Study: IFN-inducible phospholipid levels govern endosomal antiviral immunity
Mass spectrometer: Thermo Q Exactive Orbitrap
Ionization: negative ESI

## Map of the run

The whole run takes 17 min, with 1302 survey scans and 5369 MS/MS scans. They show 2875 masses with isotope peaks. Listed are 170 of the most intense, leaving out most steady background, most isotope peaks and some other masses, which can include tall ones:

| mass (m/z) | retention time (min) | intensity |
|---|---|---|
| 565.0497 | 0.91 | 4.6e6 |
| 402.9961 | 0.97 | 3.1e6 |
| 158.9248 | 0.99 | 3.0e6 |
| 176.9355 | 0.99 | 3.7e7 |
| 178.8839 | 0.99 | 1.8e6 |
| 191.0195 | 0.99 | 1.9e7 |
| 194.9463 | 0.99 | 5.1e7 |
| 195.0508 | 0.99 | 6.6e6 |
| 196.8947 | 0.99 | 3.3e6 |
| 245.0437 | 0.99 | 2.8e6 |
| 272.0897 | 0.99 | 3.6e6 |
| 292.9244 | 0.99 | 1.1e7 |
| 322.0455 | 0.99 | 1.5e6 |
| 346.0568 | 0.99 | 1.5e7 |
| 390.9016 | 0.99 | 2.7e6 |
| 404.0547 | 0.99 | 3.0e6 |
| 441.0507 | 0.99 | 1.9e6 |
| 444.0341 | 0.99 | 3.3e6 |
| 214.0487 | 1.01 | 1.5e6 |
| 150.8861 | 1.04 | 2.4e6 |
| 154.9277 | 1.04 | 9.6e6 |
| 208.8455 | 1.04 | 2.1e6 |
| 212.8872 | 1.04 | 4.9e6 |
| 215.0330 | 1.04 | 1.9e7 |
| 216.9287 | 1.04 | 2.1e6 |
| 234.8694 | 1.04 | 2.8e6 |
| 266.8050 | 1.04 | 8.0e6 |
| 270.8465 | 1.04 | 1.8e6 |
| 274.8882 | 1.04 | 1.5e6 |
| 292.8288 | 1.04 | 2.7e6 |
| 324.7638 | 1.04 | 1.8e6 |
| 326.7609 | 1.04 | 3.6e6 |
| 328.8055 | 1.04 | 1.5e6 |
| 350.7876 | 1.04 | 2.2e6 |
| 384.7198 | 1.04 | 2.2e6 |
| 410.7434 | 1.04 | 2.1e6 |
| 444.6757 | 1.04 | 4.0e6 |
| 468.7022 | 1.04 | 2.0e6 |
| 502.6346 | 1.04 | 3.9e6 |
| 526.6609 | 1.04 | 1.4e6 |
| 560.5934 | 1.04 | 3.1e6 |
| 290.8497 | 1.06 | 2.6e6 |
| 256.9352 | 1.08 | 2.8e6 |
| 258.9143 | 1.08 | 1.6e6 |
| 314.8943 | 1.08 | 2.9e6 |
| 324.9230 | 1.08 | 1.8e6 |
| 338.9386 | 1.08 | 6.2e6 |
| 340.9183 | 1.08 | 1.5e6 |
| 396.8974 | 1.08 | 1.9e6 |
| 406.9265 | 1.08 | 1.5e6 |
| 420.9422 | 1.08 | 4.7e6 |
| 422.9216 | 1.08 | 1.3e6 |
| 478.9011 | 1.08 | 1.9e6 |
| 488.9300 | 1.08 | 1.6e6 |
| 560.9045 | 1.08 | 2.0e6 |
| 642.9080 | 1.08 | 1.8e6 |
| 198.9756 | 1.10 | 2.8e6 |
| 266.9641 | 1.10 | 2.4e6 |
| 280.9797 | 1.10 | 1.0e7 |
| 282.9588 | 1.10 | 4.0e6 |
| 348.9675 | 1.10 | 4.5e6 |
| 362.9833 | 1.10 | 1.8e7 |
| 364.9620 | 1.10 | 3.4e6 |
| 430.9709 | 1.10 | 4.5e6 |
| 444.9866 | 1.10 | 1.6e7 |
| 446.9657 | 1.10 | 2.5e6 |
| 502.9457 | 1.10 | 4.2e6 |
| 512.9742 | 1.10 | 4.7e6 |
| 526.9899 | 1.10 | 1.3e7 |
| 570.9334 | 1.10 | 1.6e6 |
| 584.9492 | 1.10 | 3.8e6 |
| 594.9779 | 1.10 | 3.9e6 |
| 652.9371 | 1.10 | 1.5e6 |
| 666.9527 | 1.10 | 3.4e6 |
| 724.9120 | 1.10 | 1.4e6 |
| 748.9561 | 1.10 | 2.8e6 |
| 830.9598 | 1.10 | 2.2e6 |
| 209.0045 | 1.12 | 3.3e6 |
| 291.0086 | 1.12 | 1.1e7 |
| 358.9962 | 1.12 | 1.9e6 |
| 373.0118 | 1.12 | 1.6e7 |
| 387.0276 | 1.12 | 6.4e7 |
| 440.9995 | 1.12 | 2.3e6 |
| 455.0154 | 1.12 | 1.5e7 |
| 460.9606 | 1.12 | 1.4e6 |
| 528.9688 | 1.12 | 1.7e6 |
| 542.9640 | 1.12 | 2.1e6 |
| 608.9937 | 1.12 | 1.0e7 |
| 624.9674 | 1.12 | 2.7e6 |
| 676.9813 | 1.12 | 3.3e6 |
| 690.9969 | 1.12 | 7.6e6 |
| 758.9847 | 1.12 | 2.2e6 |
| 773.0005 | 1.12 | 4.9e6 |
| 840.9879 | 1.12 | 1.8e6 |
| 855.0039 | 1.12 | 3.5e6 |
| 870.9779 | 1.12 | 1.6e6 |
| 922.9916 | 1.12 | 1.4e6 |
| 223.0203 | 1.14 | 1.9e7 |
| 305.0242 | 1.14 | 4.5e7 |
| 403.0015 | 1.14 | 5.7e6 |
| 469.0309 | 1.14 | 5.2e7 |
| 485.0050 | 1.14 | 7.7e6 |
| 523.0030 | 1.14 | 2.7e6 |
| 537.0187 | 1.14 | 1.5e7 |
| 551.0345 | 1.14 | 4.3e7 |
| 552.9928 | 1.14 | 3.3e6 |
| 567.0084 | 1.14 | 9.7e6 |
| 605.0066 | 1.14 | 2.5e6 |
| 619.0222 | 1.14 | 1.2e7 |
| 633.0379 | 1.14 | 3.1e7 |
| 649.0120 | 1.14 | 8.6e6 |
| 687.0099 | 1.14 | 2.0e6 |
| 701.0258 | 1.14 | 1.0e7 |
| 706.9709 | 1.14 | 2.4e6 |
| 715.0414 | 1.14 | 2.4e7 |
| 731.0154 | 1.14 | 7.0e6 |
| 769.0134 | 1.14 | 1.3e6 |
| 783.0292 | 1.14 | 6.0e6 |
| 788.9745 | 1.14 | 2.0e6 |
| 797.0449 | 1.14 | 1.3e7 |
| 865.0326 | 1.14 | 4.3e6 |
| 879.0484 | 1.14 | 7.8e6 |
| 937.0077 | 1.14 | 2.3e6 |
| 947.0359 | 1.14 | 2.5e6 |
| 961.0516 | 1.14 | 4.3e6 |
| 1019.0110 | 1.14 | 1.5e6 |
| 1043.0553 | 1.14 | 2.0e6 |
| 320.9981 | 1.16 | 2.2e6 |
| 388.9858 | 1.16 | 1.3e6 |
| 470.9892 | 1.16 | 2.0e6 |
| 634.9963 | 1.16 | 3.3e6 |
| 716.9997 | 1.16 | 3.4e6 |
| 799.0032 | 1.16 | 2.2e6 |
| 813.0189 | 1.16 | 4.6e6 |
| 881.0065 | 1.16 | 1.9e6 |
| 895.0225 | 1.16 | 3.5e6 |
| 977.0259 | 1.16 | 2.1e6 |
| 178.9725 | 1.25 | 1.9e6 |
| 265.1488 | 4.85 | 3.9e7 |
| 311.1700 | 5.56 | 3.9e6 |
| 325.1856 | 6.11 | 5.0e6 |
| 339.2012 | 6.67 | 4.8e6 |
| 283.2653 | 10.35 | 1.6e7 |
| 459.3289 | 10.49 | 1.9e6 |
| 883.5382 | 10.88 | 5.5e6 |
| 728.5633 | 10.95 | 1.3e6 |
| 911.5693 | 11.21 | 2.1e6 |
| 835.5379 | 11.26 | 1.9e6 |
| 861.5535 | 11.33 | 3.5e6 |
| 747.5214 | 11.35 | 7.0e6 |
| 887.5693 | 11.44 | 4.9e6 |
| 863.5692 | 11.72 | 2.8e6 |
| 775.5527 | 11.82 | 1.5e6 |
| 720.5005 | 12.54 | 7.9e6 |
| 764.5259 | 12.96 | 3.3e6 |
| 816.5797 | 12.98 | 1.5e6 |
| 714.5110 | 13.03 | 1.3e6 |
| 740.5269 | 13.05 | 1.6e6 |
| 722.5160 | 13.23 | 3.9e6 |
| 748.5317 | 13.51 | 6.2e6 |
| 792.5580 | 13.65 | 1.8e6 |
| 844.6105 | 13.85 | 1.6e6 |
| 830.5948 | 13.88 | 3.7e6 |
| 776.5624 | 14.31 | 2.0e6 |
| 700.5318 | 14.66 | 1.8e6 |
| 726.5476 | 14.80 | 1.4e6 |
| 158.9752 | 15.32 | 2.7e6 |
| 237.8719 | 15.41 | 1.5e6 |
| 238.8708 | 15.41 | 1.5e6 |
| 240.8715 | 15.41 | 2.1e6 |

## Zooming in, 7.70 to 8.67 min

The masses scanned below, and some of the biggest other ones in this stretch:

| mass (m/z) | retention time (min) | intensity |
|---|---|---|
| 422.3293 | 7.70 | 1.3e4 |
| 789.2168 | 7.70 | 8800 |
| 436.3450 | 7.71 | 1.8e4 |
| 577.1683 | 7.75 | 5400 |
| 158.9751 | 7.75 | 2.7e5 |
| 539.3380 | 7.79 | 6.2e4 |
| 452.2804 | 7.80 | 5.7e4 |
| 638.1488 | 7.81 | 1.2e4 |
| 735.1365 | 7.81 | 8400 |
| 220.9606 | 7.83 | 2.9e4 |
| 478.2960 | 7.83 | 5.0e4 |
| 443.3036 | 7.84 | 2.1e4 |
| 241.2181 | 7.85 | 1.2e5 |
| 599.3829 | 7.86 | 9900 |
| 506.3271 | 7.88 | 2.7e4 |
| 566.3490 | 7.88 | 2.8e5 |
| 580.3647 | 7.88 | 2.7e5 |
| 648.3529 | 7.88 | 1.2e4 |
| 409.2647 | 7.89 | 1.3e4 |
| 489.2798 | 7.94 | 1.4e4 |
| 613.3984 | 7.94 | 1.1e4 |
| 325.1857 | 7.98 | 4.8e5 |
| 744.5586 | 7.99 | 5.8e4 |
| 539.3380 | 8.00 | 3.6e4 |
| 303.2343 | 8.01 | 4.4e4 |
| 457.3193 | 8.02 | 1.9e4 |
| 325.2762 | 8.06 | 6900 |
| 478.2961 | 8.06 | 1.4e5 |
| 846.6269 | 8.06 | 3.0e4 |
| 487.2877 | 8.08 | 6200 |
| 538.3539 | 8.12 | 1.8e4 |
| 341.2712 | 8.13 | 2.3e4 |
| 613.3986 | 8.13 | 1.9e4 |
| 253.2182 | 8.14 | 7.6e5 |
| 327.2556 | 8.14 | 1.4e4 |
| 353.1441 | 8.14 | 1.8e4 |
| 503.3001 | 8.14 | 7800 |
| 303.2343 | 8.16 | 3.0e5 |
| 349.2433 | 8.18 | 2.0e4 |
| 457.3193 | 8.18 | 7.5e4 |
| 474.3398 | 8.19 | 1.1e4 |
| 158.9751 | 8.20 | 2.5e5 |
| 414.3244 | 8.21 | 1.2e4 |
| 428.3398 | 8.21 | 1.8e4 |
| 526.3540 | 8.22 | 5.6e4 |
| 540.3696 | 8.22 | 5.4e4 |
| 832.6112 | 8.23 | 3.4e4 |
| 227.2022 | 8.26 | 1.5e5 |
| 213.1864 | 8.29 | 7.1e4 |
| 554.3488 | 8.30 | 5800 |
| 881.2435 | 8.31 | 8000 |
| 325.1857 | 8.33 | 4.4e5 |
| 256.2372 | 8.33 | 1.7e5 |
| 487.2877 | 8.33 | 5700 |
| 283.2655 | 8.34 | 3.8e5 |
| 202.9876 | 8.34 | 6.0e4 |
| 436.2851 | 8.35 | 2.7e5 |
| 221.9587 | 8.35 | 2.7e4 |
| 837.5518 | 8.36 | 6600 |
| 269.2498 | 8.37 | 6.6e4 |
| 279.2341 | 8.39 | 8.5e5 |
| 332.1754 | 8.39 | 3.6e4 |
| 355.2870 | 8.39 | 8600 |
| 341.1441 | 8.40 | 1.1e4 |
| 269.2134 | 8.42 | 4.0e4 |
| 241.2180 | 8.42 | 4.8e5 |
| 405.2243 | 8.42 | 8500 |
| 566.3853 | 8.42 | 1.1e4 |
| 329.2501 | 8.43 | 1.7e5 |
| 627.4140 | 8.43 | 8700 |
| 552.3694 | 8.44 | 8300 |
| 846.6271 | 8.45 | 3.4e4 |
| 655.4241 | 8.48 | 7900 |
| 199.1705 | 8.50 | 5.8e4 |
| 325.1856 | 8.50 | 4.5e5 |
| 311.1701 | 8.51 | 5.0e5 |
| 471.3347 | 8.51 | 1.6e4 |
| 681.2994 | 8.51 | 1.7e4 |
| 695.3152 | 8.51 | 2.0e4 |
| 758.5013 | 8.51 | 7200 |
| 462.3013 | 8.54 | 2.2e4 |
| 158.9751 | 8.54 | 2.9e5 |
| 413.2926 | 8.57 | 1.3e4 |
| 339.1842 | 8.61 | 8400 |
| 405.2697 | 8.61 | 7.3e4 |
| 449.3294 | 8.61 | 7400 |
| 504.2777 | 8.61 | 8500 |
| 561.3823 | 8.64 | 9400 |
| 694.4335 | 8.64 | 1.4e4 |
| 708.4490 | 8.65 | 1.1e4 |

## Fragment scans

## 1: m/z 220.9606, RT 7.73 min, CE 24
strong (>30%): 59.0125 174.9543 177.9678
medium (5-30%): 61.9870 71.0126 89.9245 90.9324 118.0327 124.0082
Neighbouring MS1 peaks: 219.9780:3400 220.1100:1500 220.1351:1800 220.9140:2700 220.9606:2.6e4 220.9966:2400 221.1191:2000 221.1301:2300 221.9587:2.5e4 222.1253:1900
Reads as inorganic or metal-containing ion. Estimated probability 0.80.

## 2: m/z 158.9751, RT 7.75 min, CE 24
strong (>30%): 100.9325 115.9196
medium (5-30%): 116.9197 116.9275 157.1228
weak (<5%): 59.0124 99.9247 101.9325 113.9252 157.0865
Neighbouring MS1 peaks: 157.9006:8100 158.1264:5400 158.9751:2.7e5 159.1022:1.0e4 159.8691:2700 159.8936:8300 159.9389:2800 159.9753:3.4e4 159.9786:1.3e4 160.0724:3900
Reads as inorganic or metal-containing ion. Estimated probability 0.80.

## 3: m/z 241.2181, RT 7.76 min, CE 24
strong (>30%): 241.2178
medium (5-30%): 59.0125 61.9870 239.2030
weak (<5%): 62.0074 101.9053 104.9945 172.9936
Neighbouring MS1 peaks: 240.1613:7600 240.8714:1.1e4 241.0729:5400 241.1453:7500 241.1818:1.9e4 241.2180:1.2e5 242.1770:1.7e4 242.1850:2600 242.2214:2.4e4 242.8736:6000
Ion formula probably C15H29O2-. This scan alone may not settle the call.

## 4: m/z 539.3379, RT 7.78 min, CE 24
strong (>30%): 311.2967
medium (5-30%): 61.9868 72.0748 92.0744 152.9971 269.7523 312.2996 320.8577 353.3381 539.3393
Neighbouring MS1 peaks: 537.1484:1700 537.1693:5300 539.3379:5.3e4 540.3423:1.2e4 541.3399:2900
Tentative formulas, best first: C26H52O9P- 0.42.

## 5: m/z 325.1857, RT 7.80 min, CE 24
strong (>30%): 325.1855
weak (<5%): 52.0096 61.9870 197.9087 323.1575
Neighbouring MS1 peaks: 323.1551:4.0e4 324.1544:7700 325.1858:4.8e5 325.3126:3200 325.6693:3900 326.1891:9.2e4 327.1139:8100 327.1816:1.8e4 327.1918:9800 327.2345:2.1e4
Ion formula probably C18H29O3S-. This scan alone may not settle the call.

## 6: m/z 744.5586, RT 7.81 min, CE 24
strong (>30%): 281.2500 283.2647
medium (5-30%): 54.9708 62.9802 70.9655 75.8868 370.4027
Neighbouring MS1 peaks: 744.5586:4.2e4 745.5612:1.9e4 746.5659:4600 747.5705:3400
Peaks explained: 283.2647 C18H35O2-, 281.2500 C18H33O2-. Likely the lipid PE 36:1 (C41H80NO8P, [M-H]-). Estimated probability 0.89.

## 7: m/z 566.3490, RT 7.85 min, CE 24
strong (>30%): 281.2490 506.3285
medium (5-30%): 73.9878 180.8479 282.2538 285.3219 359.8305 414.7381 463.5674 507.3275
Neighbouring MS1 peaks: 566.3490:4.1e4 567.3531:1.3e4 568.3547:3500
Level 3: LPC 18:1 | C26H52NO7P | [M+HCOO]-.

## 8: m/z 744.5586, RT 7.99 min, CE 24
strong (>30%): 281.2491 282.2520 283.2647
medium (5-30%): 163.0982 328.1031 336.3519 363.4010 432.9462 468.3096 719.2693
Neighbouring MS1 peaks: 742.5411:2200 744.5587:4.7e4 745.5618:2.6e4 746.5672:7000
Assigned ions: 283.2647 C18H35O2-, 281.2491 C18H33O2-, 163.0982 C7H15O4-. Likely formula C41H80NO8P ([M-H]-, ion C41H79NO8P-). Estimated probability 0.95.

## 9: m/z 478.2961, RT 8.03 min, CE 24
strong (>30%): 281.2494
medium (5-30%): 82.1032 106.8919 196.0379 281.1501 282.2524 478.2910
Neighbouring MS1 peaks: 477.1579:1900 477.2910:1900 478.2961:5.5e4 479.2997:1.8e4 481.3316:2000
Level 3: LPE 18:1 | C23H46NO7P | [M-H]-. The chain is known only by its carbons and double bonds.

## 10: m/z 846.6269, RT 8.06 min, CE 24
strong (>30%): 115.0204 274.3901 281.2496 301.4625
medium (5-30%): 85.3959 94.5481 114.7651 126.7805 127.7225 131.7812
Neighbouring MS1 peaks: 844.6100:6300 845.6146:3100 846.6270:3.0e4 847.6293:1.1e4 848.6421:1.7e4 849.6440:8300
The ion is C46H89NO10P-. This scan alone may not settle the call. Much of the strong signal is not assigned to this ion.

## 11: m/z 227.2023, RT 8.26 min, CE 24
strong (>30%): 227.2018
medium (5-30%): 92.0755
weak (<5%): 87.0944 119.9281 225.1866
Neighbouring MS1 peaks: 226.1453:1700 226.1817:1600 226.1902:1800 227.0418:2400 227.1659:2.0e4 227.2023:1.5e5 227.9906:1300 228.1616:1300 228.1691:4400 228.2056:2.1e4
The ion is C14H27O2-. This scan alone may not settle the call.

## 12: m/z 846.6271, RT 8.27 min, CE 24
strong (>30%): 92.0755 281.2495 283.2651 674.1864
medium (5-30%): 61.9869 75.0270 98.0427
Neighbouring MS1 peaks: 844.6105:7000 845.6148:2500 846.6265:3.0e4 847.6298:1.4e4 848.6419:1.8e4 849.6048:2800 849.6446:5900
Assigned ions: 283.2651 C18H35O2-, 281.2495 C18H33O2-. The ion is C46H89NO10P-. Estimated probability 1.00. Likely class: Glycerophospholipids.

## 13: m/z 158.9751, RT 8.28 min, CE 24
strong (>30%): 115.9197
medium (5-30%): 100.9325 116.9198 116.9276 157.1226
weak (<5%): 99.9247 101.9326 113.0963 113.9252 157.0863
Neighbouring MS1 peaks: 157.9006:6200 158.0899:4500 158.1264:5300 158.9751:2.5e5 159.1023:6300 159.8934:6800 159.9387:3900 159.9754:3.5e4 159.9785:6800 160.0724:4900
Reads as inorganic or metal-containing ion. Estimated probability 0.80.

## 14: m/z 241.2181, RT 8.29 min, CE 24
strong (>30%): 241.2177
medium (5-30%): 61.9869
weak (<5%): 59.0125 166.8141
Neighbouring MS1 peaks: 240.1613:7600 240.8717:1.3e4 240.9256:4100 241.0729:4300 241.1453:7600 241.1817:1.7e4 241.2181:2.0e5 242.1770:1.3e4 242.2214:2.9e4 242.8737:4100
Ion formula probably C15H29O2-. This scan alone may not settle the call.

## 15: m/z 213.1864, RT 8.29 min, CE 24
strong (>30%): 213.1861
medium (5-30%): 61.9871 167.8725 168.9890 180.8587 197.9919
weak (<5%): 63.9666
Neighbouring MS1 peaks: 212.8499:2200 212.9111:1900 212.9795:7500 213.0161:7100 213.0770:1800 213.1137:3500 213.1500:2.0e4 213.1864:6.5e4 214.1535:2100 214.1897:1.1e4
Ion formula probably C13H25O2-. This scan alone may not settle the call.

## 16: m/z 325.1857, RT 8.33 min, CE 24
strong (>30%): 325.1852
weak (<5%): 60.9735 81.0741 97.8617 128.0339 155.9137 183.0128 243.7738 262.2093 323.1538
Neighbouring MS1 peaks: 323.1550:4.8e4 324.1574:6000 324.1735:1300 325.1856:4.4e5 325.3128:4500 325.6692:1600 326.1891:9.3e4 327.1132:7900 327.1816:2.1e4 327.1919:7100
Ion formula probably C18H29O3S-. This scan alone may not settle the call.

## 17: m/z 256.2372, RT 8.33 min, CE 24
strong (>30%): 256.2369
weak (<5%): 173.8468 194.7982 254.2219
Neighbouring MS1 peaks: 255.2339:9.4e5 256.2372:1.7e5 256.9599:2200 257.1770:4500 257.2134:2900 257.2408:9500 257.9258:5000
Ion formula probably C16H31O2-. What was isolated is the M+1 isotope of that ion.

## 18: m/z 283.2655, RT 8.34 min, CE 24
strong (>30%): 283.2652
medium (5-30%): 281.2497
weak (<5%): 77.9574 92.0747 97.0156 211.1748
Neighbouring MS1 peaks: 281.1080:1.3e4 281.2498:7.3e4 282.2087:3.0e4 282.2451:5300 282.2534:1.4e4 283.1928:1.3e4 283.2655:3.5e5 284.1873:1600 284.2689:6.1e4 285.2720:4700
The ion is C18H35O2-. Possibly formed in the source.

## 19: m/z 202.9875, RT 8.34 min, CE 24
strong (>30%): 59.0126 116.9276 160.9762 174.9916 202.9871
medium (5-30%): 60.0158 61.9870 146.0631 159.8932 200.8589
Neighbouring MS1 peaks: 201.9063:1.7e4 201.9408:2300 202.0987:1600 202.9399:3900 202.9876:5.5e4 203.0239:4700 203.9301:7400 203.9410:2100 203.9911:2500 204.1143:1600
Neutral losses: CO to 174.9916, C2H2O to 160.9762.

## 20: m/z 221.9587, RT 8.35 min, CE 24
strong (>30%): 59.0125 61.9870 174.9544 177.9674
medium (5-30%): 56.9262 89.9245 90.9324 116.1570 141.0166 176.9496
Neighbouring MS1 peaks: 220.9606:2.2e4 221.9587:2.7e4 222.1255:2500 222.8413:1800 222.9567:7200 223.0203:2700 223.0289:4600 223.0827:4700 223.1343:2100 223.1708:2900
Reads as inorganic or metal-containing ion. Estimated probability 0.80.

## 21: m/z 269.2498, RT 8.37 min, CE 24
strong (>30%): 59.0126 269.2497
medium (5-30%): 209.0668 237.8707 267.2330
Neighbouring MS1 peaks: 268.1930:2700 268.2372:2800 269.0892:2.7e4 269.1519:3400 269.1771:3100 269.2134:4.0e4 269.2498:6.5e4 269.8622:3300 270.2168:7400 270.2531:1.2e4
Likely formula C17H34O2 ([M-H]-, ion C17H33O2-). The spectrum may be mixed.

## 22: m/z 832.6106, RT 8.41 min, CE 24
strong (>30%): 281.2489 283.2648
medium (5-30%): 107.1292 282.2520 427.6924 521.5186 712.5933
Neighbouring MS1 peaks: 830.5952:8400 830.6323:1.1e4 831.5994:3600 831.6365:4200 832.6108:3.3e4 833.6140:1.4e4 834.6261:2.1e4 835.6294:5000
Likely the lipid PC 36:1 (C44H86NO8P, [M+HCOO]-). Estimated probability 0.80.

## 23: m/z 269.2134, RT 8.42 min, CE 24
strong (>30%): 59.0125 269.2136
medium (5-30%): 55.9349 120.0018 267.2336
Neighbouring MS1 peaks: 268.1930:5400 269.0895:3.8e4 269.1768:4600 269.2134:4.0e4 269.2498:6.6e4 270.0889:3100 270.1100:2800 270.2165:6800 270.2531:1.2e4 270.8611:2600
Ion formula probably C16H29O3-. The spectrum may be mixed.

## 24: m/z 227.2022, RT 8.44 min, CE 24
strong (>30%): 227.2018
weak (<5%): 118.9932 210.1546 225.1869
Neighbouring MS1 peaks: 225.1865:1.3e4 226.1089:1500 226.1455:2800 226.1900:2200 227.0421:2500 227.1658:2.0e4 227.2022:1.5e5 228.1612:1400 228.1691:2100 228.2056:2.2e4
The ion is C14H27O2-. This scan alone may not settle the call.

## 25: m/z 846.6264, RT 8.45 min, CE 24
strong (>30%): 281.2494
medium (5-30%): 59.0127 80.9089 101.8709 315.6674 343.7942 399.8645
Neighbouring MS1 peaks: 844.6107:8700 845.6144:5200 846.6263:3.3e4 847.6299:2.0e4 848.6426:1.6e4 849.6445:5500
Ion formula probably C46H89NO10P-. Estimated probability 0.71.

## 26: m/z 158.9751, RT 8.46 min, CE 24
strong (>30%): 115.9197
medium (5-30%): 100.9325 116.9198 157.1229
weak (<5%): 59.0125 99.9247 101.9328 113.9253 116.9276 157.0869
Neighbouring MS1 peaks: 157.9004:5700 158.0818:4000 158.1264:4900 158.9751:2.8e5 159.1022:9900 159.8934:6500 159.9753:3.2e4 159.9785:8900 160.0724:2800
Reads as inorganic or metal-containing ion. Estimated probability 0.80.

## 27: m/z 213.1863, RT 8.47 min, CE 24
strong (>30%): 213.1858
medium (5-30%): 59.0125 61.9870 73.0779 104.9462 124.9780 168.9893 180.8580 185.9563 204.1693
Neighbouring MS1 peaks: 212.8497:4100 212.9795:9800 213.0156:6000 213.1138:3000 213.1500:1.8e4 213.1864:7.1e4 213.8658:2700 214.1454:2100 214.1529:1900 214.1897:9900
Ion formula probably C13H25O2-. This scan alone may not settle the call.

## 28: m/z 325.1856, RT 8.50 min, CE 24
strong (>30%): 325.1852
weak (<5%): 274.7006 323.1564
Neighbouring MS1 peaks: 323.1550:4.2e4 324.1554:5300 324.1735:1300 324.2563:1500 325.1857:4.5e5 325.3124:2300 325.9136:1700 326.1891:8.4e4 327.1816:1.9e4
Ion formula probably C18H29O3S-. This scan alone may not settle the call.

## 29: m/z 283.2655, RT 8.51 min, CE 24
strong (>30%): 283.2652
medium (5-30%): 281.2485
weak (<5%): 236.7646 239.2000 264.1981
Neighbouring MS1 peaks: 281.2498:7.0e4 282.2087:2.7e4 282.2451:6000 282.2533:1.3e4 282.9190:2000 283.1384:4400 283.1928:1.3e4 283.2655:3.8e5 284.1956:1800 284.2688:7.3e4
The ion is C18H35O2-. Possibly formed in the source.

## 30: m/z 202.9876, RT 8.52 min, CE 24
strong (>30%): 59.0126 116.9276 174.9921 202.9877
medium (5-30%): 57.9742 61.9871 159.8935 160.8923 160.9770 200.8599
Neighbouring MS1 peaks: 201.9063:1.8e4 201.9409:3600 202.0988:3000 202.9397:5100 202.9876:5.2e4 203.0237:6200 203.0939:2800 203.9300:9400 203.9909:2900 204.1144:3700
Neutral losses: CO to 174.9921, C2H2O to 160.9770.

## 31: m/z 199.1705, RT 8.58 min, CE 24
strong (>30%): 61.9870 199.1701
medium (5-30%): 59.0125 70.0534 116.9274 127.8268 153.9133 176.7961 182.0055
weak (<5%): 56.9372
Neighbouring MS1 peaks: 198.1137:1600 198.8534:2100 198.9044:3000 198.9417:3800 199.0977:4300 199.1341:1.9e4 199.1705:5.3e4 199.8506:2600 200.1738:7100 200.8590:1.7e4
The ion is C12H23O2-. This scan alone may not settle the call.

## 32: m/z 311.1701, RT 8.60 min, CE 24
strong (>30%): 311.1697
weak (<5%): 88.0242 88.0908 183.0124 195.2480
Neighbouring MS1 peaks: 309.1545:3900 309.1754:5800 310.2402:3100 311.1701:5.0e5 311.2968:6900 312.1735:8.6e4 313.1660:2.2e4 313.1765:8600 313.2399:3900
Tentatively C11-LAS, CCCCCCC(CCCC)c1ccc(S(=O)(=O)O)cc1 or a related isomer (C17H28O3S, [M-H]-).

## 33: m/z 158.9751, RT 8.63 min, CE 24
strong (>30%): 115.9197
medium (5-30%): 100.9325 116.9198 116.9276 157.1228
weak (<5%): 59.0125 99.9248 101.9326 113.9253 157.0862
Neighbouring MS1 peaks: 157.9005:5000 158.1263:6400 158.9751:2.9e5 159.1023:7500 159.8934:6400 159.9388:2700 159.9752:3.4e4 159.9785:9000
Reads as inorganic or metal-containing ion. Estimated probability 0.80.

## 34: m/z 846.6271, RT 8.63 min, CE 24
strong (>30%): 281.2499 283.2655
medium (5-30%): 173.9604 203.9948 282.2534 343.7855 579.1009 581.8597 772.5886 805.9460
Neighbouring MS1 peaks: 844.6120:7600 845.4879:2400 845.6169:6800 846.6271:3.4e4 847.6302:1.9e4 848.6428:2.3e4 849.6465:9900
PC 18:0_18:1, C44H86NO8P, [M+CH3COO]-; phosphatidylcholine by its class-specific fragments.

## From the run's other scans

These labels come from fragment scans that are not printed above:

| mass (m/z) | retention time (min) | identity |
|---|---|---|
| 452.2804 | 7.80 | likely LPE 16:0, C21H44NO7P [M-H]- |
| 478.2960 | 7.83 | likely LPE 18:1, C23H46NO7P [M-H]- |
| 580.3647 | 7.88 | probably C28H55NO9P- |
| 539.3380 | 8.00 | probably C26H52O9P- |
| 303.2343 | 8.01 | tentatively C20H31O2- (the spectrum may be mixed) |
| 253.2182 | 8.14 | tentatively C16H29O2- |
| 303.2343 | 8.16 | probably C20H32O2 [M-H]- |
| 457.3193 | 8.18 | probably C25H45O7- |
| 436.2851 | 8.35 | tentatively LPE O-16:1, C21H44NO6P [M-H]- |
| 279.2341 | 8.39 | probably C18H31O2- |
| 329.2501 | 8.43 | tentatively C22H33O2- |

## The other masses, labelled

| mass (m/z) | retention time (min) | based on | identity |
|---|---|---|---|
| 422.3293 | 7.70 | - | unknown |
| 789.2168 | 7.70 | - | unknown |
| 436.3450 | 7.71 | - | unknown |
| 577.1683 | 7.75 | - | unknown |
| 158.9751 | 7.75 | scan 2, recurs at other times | probably an inorganic or metal-containing ion (perhaps background, or a peak's tail) |
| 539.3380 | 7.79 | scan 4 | unknown |
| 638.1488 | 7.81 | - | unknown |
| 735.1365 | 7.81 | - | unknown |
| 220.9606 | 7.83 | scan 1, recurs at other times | probably an inorganic or metal-containing ion (perhaps background, or a peak's tail) |
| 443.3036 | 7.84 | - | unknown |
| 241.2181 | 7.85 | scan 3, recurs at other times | tentatively C15H29O2- (perhaps background, or a peak's tail) |
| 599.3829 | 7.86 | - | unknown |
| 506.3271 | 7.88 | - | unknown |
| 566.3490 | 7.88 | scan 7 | LPC 18:1, C26H52NO7P [M+HCOO]- |
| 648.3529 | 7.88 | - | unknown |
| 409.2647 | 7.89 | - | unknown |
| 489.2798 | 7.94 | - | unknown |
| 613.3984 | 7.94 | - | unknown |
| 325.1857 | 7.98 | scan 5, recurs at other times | tentatively C18H29O3S- (perhaps background, or a peak's tail) |
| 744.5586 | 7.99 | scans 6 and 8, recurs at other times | likely PE 36:1, C41H80NO8P [M-H]- (perhaps background, or a peak's tail) |
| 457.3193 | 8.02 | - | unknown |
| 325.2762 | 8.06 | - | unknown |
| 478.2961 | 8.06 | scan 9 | LPE 18:1, C23H46NO7P [M-H]- |
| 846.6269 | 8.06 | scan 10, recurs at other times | probably C46H89NO10P- (the spectrum may be mixed) (perhaps background, or a peak's tail) |
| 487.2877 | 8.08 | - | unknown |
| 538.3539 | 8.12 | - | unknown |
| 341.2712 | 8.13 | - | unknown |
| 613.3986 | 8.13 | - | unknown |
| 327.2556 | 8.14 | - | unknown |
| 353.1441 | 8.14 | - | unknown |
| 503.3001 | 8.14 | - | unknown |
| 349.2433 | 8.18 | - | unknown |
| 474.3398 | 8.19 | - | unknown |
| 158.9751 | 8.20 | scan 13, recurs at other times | probably an inorganic or metal-containing ion (perhaps background, or a peak's tail) |
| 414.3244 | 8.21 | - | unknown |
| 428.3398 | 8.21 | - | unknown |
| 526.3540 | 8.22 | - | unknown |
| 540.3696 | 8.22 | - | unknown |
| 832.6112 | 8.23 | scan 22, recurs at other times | likely PC 36:1, C44H86NO8P [M+HCOO]- (perhaps background, or a peak's tail) |
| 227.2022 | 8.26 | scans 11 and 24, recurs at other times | probably C14H27O2- (perhaps background, or a peak's tail) |
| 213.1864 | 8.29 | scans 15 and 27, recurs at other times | tentatively C13H25O2- (perhaps background, or a peak's tail) |
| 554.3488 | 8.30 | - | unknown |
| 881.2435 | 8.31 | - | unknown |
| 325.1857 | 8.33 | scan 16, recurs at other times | tentatively C18H29O3S- (perhaps background, or a peak's tail) |
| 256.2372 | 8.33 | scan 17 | perhaps an isotope peak of C16H31O2- |
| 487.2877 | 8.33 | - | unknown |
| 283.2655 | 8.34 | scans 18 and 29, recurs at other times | probably C18H35O2- (perhaps background, or a peak's tail) |
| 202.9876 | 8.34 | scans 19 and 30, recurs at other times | unknown (perhaps background, or a peak's tail) |
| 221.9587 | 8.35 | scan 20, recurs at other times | probably an inorganic or metal-containing ion (perhaps background, or a peak's tail) |
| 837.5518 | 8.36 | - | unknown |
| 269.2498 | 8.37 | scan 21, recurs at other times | probably C17H34O2 [M-H]- (the spectrum may be mixed) (perhaps background, or a peak's tail) |
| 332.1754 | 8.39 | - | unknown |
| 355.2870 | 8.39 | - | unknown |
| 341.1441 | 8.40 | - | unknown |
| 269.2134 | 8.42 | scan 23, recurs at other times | tentatively C16H29O3- (the spectrum may be mixed) (perhaps background, or a peak's tail) |
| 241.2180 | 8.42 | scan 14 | tentatively C15H29O2- |
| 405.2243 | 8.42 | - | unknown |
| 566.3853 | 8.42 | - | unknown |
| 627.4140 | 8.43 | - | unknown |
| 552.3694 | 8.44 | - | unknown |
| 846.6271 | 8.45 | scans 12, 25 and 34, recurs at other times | PC 18:0_18:1, C44H86NO8P [M+CH3COO]- (perhaps background, or a peak's tail) |
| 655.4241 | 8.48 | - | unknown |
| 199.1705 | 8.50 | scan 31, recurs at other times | probably C12H23O2- (perhaps background, or a peak's tail) |
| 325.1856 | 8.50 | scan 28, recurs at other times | tentatively C18H29O3S- (perhaps background, or a peak's tail) |
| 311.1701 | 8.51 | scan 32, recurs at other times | tentatively C11-LAS or an isomer, C17H28O3S [M-H]-, usually a lab contaminant (perhaps background, or a peak's tail) |
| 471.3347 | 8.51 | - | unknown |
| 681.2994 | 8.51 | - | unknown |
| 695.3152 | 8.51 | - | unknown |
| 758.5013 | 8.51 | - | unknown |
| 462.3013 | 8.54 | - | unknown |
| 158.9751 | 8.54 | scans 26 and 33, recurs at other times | probably an inorganic or metal-containing ion (perhaps background, or a peak's tail) |
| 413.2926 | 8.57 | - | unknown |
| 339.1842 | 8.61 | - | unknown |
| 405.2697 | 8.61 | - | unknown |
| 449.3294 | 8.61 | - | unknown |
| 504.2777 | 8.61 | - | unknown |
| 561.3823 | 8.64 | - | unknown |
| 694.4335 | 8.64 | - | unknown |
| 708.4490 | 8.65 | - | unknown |